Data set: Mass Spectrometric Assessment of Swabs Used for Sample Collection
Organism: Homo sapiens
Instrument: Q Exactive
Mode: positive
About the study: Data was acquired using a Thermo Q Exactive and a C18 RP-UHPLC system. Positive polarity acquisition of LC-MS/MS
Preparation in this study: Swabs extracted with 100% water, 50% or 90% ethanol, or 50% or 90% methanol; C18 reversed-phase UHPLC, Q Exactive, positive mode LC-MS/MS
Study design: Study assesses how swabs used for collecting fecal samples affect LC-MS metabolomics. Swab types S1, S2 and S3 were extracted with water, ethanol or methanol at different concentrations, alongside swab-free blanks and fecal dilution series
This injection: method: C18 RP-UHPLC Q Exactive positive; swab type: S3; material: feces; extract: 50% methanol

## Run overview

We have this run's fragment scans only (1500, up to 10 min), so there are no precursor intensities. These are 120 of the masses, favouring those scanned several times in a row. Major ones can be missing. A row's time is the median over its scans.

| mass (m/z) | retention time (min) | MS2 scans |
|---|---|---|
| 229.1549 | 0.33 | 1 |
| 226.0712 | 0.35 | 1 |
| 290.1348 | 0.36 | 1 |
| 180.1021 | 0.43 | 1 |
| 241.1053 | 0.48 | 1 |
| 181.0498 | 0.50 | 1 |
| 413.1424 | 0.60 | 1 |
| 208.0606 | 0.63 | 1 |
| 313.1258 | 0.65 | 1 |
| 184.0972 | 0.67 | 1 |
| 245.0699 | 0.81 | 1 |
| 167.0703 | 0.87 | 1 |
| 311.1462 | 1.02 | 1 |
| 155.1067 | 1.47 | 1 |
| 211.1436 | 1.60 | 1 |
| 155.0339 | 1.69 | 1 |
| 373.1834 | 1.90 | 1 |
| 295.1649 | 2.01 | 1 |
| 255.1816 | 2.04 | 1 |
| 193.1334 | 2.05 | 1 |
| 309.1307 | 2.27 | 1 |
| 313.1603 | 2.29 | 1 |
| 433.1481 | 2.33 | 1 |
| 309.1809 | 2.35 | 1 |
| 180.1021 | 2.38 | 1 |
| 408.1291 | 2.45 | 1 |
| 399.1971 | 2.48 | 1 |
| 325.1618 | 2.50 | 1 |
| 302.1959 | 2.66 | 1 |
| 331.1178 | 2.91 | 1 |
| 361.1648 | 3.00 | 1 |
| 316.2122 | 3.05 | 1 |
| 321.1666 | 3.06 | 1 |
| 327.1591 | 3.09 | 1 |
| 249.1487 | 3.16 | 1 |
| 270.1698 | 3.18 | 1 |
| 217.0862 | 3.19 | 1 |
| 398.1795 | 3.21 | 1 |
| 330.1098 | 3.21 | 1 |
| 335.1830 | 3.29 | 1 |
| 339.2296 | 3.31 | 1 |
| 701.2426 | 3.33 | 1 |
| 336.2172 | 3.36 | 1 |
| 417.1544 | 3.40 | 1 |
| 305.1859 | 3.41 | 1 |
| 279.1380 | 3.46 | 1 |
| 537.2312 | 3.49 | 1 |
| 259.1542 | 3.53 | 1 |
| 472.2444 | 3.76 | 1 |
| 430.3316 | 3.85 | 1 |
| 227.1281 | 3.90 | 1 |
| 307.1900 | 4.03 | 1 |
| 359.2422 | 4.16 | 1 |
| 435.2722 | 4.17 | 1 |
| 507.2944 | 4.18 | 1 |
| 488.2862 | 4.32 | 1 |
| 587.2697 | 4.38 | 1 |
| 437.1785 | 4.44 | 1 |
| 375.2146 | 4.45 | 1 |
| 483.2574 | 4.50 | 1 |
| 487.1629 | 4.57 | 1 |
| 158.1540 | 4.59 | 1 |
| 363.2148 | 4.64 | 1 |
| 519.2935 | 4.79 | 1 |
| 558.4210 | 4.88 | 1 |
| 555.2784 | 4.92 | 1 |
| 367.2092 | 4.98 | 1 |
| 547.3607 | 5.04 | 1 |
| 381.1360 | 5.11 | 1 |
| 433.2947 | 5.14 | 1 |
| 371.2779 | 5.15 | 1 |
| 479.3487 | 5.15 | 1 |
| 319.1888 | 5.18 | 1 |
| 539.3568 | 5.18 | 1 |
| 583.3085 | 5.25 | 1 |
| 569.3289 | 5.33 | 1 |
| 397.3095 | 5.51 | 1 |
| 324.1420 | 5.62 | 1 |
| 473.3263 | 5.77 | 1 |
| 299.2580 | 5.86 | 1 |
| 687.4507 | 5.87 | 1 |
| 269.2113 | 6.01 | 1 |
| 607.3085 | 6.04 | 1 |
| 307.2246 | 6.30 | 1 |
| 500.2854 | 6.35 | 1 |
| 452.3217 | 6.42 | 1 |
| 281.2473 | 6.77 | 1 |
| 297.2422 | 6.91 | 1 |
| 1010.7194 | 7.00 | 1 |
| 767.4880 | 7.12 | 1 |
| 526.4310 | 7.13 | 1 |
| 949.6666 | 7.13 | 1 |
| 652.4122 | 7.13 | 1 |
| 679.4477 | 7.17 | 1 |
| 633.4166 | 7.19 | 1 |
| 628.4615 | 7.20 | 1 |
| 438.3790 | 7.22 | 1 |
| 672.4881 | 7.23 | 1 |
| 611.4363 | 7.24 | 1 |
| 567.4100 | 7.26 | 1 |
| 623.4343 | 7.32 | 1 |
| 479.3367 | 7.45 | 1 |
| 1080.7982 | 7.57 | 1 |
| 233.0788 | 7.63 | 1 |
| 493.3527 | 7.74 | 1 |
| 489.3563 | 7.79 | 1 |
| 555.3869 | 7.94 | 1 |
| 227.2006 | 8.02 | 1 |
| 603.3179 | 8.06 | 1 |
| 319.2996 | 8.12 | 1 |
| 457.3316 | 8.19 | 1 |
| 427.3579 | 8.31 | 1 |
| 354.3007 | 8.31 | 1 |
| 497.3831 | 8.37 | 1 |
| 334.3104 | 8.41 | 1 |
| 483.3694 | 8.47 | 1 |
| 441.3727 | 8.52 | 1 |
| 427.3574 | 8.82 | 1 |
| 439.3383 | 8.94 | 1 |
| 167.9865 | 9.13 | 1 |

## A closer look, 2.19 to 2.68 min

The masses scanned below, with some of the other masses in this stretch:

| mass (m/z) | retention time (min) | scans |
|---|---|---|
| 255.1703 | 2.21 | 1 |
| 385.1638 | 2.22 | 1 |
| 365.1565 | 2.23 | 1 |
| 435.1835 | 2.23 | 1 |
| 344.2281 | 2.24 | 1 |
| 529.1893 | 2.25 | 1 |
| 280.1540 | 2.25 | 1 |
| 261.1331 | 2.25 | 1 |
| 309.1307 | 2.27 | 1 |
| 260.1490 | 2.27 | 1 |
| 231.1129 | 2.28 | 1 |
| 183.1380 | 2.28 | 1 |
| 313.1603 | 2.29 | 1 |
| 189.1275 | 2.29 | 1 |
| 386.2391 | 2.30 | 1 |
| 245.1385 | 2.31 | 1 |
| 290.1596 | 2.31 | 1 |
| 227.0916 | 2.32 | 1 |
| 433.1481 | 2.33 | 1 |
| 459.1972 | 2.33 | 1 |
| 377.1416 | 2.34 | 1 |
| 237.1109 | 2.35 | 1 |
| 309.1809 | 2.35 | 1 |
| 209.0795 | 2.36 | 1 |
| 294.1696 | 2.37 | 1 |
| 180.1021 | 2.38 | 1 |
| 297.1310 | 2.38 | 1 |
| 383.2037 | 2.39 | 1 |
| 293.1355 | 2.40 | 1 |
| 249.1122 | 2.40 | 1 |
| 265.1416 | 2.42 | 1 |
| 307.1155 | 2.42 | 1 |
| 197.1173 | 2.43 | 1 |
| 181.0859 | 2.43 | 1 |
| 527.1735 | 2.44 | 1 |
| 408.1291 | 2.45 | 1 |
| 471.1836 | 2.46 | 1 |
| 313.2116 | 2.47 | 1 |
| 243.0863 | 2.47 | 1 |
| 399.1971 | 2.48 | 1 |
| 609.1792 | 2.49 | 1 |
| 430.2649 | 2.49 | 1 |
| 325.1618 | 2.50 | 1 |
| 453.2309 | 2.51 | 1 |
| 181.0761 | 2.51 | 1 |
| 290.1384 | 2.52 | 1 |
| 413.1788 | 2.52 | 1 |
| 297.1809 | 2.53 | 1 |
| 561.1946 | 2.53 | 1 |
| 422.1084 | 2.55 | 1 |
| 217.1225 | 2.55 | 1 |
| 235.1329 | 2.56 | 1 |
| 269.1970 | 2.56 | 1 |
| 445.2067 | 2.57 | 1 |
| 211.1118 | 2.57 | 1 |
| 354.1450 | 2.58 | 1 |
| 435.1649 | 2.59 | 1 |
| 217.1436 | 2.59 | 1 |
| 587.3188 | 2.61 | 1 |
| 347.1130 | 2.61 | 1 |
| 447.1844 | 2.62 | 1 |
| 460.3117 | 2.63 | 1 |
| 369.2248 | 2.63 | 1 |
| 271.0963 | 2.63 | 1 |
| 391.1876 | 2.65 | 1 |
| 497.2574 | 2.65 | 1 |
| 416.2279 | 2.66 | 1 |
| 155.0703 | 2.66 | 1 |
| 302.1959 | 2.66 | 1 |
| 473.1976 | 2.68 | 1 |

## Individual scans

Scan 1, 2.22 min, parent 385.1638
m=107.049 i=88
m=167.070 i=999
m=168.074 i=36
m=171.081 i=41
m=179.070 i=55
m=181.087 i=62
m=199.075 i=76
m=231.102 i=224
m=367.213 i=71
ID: C22H25O6+; most likely C22H24O6 as [M+H]+. No structure assigned. (p = 0.75).
Peaks:
m/z 231.102 C14H15O3+
m/z 199.075 C13H11O2+
m/z 181.087 C10H13O3+
m/z 179.070 C10H11O3+
m/z 171.081 C12H11O+
m/z 167.070 C9H11O3+
m/z 107.049 C7H7O+

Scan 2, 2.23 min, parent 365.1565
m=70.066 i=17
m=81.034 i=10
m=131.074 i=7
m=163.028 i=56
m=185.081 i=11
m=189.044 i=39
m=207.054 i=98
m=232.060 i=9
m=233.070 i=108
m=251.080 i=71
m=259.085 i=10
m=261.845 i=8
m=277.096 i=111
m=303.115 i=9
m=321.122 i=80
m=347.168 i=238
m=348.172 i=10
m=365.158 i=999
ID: The ion is C14H30KO8+. This ion alone may not settle the call.

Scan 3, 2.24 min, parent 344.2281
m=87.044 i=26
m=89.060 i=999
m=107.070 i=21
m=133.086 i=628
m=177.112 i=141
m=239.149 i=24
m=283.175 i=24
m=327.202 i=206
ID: heptaethylene glycol, OCCOCCOCCOCCOCCOCCOCCO; C14H30O8, [M+NH4]+. No standard was run. (p = 0.96). Likely class: Organooxygen compounds.
Peaks:
m/z 327.202 C14H31O8+
m/z 177.112 C8H17O4+
m/z 133.086 C6H13O3+
m/z 89.060 C4H9O2+
Candidates for C14H30O8 [M+NH4]+, with the chance of each:
heptaethylene glycol, OCCOCCOCCOCCOCCOCCOCCO 96%
other 4%

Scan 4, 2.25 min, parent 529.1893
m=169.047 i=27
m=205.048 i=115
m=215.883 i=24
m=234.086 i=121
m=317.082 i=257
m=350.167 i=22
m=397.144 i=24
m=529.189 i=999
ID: Ion formula probably C22H34NaO13+. This scan alone may not settle the call. (p = 0.87).
Peaks:
m/z 529.189 C22H34NaO13+ (precursor)
m/z 234.086 C11H15NaO4+•
m/z 205.048 C9H10NaO4+
m/z 169.047 C6H10NaO4+

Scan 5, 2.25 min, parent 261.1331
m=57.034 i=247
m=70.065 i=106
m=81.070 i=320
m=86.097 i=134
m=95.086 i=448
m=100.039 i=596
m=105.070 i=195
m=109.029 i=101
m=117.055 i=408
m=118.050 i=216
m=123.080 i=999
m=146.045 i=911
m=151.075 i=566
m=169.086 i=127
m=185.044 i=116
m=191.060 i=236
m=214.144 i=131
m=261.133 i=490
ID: Precursor loses C6H12O6 to 81.070. Low-mass fragments fit 123.080 C8H11O+, 117.055 C5H9O3+, 100.039 C4H6NO2+, 95.086 C7H11+, 86.097 C5H12N+, 81.070 C6H9+, 70.065 C4H8N+, 57.034 C3H5O+.

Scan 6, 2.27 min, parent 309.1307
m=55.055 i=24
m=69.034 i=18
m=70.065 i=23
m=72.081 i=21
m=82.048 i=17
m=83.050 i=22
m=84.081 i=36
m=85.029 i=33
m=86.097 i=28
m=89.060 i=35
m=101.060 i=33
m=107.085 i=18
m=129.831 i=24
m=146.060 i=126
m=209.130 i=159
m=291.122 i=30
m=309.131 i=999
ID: Low-mass fragments fit 107.085 C8H11+, 101.060 C5H9O2+, 89.060 C4H9O2+, 86.097 C5H12N+, 85.029 C4H5O2+, 84.081 C5H10N+, 83.050 C5H7O+, 72.081 C4H10N+, 70.065 C4H8N+, 69.034 C4H5O+, 55.055 C4H7+. Possible markers: 89.060 (polyethylene glycol unit), 86.097 (leucine or isoleucine immonium), 84.081 (lysine or pipecolate immonium).

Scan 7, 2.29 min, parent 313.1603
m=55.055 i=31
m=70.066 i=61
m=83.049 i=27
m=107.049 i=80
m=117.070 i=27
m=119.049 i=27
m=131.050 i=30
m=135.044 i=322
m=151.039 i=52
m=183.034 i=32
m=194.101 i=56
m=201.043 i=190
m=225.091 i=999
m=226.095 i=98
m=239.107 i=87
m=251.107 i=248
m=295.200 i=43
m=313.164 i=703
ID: Low-mass fragments fit 107.049 C7H7O+, 70.066 C4H8N+.

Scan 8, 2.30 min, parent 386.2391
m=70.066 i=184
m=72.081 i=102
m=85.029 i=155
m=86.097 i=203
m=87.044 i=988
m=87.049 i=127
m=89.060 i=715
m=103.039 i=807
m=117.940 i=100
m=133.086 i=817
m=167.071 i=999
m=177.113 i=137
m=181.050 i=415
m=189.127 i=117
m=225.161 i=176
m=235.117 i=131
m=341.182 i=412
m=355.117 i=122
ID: Ion formula probably C16H36NO9+. This scan alone may not settle the call. (p = 0.89).
Peaks:
m/z 341.182 C14H29O9+
m/z 189.127 C13H17O+
m/z 181.050 C9H9O4+
m/z 177.113 C8H17O4+
m/z 167.071 C9H11O3+
m/z 133.086 C6H13O3+
m/z 103.039 C4H7O3+
m/z 89.060 C4H9O2+
m/z 87.044 C4H7O2+
m/z 85.029 C4H5O2+

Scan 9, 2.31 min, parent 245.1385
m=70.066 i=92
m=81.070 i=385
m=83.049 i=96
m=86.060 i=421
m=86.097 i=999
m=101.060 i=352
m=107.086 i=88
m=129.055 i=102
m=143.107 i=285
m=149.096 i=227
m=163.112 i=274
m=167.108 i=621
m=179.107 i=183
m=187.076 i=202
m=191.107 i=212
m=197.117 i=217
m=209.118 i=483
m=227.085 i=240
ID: Precursor loses 2 H2O to 209.118, 3 H2O to 191.107. Low-mass fragments fit 167.108 C10H15O2+, 143.107 C8H15O2+, 129.055 C6H9O3+, 107.086 C8H11+, 101.060 C5H9O2+, 86.097 C5H12N+, 86.060 C4H8NO+, 83.049 C5H7O+, 81.070 C6H9+, 70.066 C4H8N+. Possible markers: 86.097 (leucine or isoleucine immonium).

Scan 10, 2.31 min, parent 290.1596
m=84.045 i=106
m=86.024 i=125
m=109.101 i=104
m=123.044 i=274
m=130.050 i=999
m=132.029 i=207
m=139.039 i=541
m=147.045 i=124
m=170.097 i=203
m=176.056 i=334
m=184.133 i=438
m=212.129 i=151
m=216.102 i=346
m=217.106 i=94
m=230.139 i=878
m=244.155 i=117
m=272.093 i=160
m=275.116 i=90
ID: C13H24NO6+; most likely C13H23NO6 as [M+H]+. No structure assigned. (p = 0.92). Likely class: Carboxylic acids and derivatives.
Peaks:
m/z 244.155 C12H22NO4+
m/z 230.139 C11H20NO4+
m/z 212.129 C11H18NO3+
m/z 184.133 C10H18NO2+
m/z 176.056 C6H10NO5+
m/z 170.097 C12H12N+
m/z 147.045 C9H7O2+
m/z 139.039 C7H7O3+
m/z 132.029 C4H6NO4+
m/z 130.050 C5H8NO3+
m/z 123.044 C7H7O2+
m/z 109.101 C8H13+
m/z 86.024 C3H4NO2+
m/z 84.045 C4H6NO+

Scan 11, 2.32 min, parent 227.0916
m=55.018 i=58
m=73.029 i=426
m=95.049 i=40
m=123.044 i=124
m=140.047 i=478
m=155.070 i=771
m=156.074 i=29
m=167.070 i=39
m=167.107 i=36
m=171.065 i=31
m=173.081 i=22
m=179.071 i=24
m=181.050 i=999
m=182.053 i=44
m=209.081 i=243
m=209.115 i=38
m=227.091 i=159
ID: [M+H]+ of C11H14O5, probably COc1cc(C(=O)CCO)cc(OC)c1O. (p = 0.73). Likely class: Organooxygen compounds.
Peaks:
m/z 227.091 C11H15O5+ (precursor)
m/z 209.081 C11H13O4+
m/z 181.050 C9H9O4+
m/z 155.070 C8H11O3+
m/z 140.047 C7H8O3+•
m/z 123.044 C7H7O2+
m/z 73.029 C3H5O2+
m/z 55.018 C3H3O+
Candidates for C11H14O5 [M+H]+, with the chance of each:
COc1cc(C(=O)CCO)cc(OC)c1O 73%
other 27%

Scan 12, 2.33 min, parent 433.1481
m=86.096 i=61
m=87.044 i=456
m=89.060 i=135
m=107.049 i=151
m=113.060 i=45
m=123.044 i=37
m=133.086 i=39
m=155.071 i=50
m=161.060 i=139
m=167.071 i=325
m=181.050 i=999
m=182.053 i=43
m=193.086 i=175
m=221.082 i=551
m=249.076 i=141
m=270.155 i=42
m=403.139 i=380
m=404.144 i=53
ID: C22H25O9+; most likely C22H24O9 as [M+H]+. No structure assigned. (p = 0.83).
Peaks:
m/z 403.139 C21H23O8+
m/z 249.076 C13H13O5+
m/z 221.082 C12H13O4+
m/z 193.086 C11H13O3+
m/z 181.050 C9H9O4+
m/z 167.071 C9H11O3+
m/z 161.060 C10H9O2+
m/z 155.071 C8H11O3+
m/z 113.060 C6H9O2+
m/z 107.049 C7H7O+
m/z 89.060 C4H9O2+
m/z 87.044 C4H7O2+
Candidates for C22H24O9 [M+H]+, with the chance of each:
C=C(C(=O)c1cc(OC)c(O)c(OC)c1)C(CO)C(=O)c1cc(OC)c(O)c(OC)c1 18%
COc1cc(C2OC(=O)C3C(c4cc(OC)c(O)c(OC)c4)OCC23)cc(OC)c1O (in silico) 9%
other 73%

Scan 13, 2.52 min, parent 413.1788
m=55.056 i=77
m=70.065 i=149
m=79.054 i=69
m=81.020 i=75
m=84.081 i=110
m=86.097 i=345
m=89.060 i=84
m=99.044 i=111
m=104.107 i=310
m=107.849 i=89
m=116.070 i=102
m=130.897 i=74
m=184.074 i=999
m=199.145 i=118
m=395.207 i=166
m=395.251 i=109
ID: Low-mass fragments fit 116.070 C5H10NO2+, 104.107 C5H14NO+, 99.044 C5H7O2+, 89.060 C4H9O2+, 86.097 C5H12N+, 84.081 C5H10N+, 79.054 C6H7+, 70.065 C4H8N+. Possible markers: 104.107 (choline).

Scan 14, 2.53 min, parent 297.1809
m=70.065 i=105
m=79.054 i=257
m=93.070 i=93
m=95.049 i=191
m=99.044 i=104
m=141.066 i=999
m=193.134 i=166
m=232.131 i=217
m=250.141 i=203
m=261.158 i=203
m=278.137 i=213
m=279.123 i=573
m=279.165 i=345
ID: Ion formula probably C15H25N2O4+. (p = 0.65).
Peaks:
m/z 193.134 C11H17N2O+
m/z 141.066 C6H9N2O2+
m/z 99.044 C5H7O2+
m/z 95.049 C6H7O+
m/z 93.070 C7H9+
m/z 79.054 C6H7+
m/z 70.065 C4H8N+

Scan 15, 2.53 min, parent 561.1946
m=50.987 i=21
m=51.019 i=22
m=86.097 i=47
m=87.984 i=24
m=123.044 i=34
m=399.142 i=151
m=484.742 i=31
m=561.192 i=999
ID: Precursor loses C6H10O5 to 399.142. Low-mass fragments fit 123.044 C7H7O2+, 86.097 C5H12N+. Possible markers: 86.097 (leucine or isoleucine immonium).

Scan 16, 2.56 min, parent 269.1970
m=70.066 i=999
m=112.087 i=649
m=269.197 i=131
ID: Ion formula probably C13H25N4O2+. (p = 0.71).
Peaks:
m/z 269.197 C13H25N4O2+ (precursor)
m/z 112.087 C5H10N3+
m/z 70.066 C4H8N+

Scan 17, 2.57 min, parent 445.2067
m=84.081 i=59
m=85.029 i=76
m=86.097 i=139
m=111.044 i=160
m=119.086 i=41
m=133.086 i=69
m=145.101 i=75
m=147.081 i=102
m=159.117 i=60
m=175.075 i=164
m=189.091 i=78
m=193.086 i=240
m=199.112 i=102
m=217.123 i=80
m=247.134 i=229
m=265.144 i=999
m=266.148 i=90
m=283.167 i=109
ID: Precursor loses C6H12O6 to 265.144. Low-mass fragments fit 159.117 C12H15+, 145.101 C11H13+, 133.086 C6H13O3+, 111.044 C6H7O2+, 86.097 C5H12N+, 85.029 C4H5O2+, 84.081 C5H10N+.

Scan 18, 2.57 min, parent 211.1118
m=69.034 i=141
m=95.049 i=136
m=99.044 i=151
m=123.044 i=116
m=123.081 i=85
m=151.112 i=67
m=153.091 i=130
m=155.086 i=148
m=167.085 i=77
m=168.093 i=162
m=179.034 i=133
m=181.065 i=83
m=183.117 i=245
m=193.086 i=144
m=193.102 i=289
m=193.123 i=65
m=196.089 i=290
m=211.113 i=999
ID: The ion is C15H15O+. (p = 1.00).
Peaks:
m/z 211.113 C15H15O+ (precursor)
m/z 196.089 C14H12O+•
m/z 193.102 C15H13+
m/z 183.117 C14H15+
m/z 181.065 C13H9O+
m/z 168.093 C13H12+•
m/z 167.085 C13H11+
m/z 155.086 C12H11+
m/z 123.081 C8H11O+
m/z 95.049 C6H7O+
m/z 69.034 C4H5O+

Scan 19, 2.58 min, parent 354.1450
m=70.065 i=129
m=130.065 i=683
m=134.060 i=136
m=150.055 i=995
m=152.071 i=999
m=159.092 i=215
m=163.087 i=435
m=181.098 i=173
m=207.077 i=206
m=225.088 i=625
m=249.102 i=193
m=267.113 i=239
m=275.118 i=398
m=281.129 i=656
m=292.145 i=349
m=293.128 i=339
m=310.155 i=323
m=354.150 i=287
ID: C19H20N3O4+; most likely C19H19N3O4 as [M+H]+. No structure assigned. (p = 0.87).
Peaks:
m/z 310.155 C18H20N3O2+
m/z 293.128 C18H17N2O2+
m/z 292.145 C18H18N3O+
m/z 281.129 C17H17N2O2+
m/z 275.118 C18H15N2O+
m/z 267.113 C16H15N2O2+
m/z 249.102 C16H13N2O+
m/z 225.088 C10H13N2O4+
m/z 207.077 C10H11N2O3+
m/z 181.098 C9H13N2O2+
m/z 163.087 C9H11N2O+
m/z 159.092 C10H11N2+
m/z 152.071 C8H10NO2+
m/z 150.055 C8H8NO2+
m/z 134.060 C8H8NO+
m/z 130.065 C9H8N+
m/z 70.065 C4H8N+
Candidates for C19H19N3O4 [M+H]+, with the chance of each:
Cc1ncc(CO)c(C2NC(C(=O)O)Cc3c2[nH]c2ccccc32)c1O 46%
Cc1ncc(CO)c(C=NC(Cc2c[nH]c3ccccc23)C(=O)O)c1O 9%
O=C(O)C1=CC(=CC=NC(Cc2c[nH]c3ccccc23)C(=O)O)CCN1 3%
other 42%

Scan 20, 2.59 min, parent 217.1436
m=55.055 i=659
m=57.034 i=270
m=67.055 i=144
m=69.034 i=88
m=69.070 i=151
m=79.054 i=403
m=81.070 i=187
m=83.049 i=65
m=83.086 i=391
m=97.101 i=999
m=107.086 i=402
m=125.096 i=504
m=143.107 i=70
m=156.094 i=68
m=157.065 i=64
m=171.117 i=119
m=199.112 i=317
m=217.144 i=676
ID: Tentatively the lipid MG 8:0;O (C11H22O5, [M+H-H2O]+). (p = 0.61).
Peaks:
m/z 217.144 C11H21O4+ (precursor)
m/z 143.107 C8H15O2+
m/z 125.096 C8H13O+
m/z 107.086 C8H11+
m/z 97.101 C7H13+
m/z 83.086 C6H11+
m/z 83.049 C5H7O+
m/z 81.070 C6H9+
m/z 79.054 C6H7+
m/z 69.070 C5H9+
m/z 69.034 C4H5O+
m/z 67.055 C5H7+
m/z 57.034 C3H5O+
m/z 55.055 C4H7+

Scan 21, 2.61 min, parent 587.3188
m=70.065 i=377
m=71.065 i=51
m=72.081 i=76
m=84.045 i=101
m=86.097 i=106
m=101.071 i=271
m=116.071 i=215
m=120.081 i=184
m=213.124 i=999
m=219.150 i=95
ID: The ion is C29H43N6O7+. (p = 0.99). Likely class: Polypeptides.
Peaks:
m/z 219.150 C13H19N2O+
m/z 213.124 C10H17N2O3+
m/z 120.081 C8H10N+
m/z 116.071 C5H10NO2+
m/z 101.071 C4H9N2O+
m/z 86.097 C5H12N+
m/z 84.045 C4H6NO+
m/z 72.081 C4H10N+
m/z 70.065 C4H8N+

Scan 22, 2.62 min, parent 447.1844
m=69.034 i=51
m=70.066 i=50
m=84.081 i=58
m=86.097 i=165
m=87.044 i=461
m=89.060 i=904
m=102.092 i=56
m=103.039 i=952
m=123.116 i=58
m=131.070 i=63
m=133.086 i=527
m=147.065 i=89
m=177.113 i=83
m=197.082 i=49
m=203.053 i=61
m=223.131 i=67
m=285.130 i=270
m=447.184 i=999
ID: Low-mass fragments fit 133.086 C6H13O3+, 131.070 C6H11O3+, 103.039 C4H7O3+, 102.092 C5H12NO+, 89.060 C4H9O2+, 87.044 C4H7O2+, 86.097 C5H12N+, 84.081 C5H10N+, 70.066 C4H8N+, 69.034 C4H5O+. Possible markers: 133.086 (polyethylene glycol unit), 89.060 (polyethylene glycol unit), 86.097 (leucine or isoleucine immonium).

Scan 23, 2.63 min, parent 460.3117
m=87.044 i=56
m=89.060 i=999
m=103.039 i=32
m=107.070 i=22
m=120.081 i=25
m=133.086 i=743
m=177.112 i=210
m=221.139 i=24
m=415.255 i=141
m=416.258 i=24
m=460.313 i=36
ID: [M+NH4]+ of C20H42O10; best candidate, uncertain: PEG-10EO, CCOCCOCCOCCOCCOCCOCCOCCOCCOCCO. (p = 0.55). Likely class: Organooxygen compounds.
Peaks:
m/z 460.313 C20H46NO10+ (precursor)
m/z 415.255 C18H39O10+
m/z 177.112 C8H17O4+
m/z 133.086 C6H13O3+
m/z 89.060 C4H9O2+
m/z 87.044 C4H7O2+
Candidates for C20H42O10 [M+NH4]+, with the chance of each:
PEG-10EO, CCOCCOCCOCCOCCOCCOCCOCCOCCOCCO 55%
other 45%

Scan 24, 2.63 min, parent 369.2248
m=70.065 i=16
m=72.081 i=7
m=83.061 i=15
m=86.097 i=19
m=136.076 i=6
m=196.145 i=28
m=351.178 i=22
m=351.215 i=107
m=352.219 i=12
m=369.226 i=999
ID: Precursor loses H2O to 351.215. Ranked ion formulas (unconfirmed): C16H29N6O4+ 0.77. Top candidate: [M+H]+ of C16H28N6O4. Assuming C16H29N6O4+: assigned product ions: 351.215 C16H27N6O3+, 196.145 C10H18N3O+, 136.076 C8H10NO+, 86.097 C5H12N+, 83.061 C4H7N2+, 72.081 C4H10N+, 70.065 C4H8N+.

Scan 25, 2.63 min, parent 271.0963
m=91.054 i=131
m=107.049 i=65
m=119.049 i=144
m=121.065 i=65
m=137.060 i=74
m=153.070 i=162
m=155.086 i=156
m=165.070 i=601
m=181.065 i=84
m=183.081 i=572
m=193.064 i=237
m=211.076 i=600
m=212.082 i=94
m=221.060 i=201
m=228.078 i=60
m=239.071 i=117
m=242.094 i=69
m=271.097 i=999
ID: Tentatively COc1cc(C=Cc2ccc(O)c(C=O)c2)ccc1O or a related isomer (C16H14O4, [M+H]+). (p = 0.50). Likely class: Stilbenes.
Peaks:
m/z 271.097 C16H15O4+ (precursor)
m/z 242.094 C15H14O3+•
m/z 239.071 C15H11O3+
m/z 228.078 C14H12O3+•
m/z 221.060 C15H9O2+
m/z 211.076 C14H11O2+
m/z 193.064 C14H9O+
m/z 183.081 C13H11O+
m/z 181.065 C13H9O+
m/z 165.070 C13H9+
m/z 155.086 C12H11+
m/z 153.070 C12H9+
m/z 137.060 C8H9O2+
m/z 121.065 C8H9O+
m/z 119.049 C8H7O+
m/z 107.049 C7H7O+
m/z 91.054 C7H7+
Candidates for C16H14O4 [M+H]+, with the chance of each:
COc1cc(C=Cc2ccc(O)c(C=O)c2)ccc1O 12%
COc1cc(C=Cc2ccc(O)cc2)cc(C=O)c1O (in silico) 5%
other 83%

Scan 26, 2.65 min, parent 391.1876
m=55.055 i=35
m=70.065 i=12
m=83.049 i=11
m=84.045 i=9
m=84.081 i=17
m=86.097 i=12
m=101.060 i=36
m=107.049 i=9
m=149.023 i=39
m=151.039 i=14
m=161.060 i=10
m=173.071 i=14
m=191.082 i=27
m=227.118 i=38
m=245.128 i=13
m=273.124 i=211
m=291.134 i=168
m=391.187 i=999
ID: Low-mass fragments fit 101.060 C5H9O2+, 86.097 C5H12N+, 84.081 C5H10N+, 83.049 C5H7O+, 70.065 C4H8N+, 55.055 C4H7+. Ranked ion formulas (unconfirmed): C20H27N2O6+ 0.11.

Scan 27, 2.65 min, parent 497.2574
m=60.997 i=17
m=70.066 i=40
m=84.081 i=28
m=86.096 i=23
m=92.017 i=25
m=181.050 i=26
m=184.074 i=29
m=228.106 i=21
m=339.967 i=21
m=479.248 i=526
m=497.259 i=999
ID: Tentatively OCCOCCOCCOCCOCCOOCCOCCOCCOCCOCCO or a related isomer (C20H42O12, [M+Na]+). (p = 0.51). Likely class: Organooxygen compounds. This ion alone may not settle the call.
Peaks:
m/z 497.259 C20H42NaO12+ (precursor)
m/z 479.248 C20H40NaO11+
m/z 181.050 C9H9O4+

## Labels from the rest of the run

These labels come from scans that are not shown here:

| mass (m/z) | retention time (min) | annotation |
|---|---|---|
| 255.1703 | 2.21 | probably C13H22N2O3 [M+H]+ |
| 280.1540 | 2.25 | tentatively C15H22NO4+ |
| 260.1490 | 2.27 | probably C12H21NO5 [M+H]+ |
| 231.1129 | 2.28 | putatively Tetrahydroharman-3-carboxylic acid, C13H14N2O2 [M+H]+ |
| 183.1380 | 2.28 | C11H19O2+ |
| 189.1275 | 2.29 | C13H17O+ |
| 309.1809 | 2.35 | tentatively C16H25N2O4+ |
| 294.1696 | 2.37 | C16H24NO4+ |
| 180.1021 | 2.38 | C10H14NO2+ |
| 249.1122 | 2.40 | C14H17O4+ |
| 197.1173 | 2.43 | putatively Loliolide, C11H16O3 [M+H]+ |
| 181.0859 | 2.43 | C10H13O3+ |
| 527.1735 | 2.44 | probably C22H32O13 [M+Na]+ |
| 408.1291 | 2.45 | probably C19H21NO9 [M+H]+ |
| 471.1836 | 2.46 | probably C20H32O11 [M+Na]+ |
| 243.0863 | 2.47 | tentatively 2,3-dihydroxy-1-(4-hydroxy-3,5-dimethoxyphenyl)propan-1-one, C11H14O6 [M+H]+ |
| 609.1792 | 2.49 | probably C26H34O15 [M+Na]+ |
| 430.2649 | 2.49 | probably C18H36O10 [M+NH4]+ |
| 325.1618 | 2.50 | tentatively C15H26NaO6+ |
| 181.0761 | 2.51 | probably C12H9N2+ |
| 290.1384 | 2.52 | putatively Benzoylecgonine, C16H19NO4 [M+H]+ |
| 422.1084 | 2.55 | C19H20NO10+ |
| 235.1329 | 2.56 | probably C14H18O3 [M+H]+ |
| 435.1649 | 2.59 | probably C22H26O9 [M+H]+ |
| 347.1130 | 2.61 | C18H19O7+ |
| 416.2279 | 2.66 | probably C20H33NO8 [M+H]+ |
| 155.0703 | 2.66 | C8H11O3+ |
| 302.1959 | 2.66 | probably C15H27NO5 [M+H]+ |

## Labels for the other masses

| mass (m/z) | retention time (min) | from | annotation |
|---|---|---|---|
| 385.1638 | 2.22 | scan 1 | probably C22H24O6 [M+H]+ |
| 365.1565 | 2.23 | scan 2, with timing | probably [M+K]+ of the molecule that gives 344.2281 (heptaethylene glycol), usually a lab contaminant |
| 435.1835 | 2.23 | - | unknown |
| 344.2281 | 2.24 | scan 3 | heptaethylene glycol, C14H30O8 [M+NH4]+, usually a lab contaminant |
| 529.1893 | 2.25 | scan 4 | tentatively C22H34NaO13+ |
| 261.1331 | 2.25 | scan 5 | unknown |
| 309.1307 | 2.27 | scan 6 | unknown |
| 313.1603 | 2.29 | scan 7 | unknown |
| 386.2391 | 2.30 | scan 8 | tentatively C16H36NO9+ |
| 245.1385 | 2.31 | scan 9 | unknown |
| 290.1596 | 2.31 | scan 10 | probably C13H23NO6 [M+H]+ |
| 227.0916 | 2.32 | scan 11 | likely COc1cc(C(=O)CCO)cc(OC)c1O, C11H14O5 [M+H]+ |
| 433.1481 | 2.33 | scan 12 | probably C22H24O9 [M+H]+ |
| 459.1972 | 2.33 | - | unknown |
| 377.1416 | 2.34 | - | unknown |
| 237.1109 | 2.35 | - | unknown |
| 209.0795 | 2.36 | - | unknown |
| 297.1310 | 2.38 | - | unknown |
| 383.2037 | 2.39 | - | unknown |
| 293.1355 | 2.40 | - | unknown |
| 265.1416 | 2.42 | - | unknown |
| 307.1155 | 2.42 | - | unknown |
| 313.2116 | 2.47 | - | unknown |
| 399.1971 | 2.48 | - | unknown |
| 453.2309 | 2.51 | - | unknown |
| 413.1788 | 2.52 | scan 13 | unknown |
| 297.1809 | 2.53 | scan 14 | tentatively C15H25N2O4+ |
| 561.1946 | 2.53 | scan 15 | unknown |
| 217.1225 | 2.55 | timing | probably [M+H-H2O]+ of the molecule that gives 235.1329 (C14H18O3) |
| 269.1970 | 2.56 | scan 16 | tentatively C13H25N4O2+ |
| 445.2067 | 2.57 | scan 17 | unknown |
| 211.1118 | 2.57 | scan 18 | C15H15O+ |
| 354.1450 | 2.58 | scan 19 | probably C19H19N3O4 [M+H]+ |
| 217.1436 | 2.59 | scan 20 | tentatively MG 8:0;O, C11H22O5 [M+H-H2O]+ |
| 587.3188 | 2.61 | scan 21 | C29H43N6O7+ |
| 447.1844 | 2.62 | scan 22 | unknown |
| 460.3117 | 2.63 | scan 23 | tentatively PEG-10EO, C20H42O10 [M+NH4]+, usually a lab contaminant |
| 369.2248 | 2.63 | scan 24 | unknown |
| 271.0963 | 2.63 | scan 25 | tentatively COc1cc(C=Cc2ccc(O)c(C=O)c2)ccc1O or an isomer, C16H14O4 [M+H]+ |
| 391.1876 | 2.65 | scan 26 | unknown |
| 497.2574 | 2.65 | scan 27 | tentatively OCCOCCOCCOCCOCCOOCCOCCOCCOCCOCCO or an isomer, C20H42O12 [M+Na]+, usually a lab contaminant |
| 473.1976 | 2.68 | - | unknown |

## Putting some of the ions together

- At 2.24 min, 2 masses probably come from one molecule, heptaethylene glycol (C14H30O8), usually a lab contaminant: 344.2281 [M+NH4]+ and 365.1565 [M+K]+.
- At 2.56 min, 2 masses probably come from one molecule, C14H18O3: 235.1329 [M+H]+ and 217.1225 [M+H-H2O]+.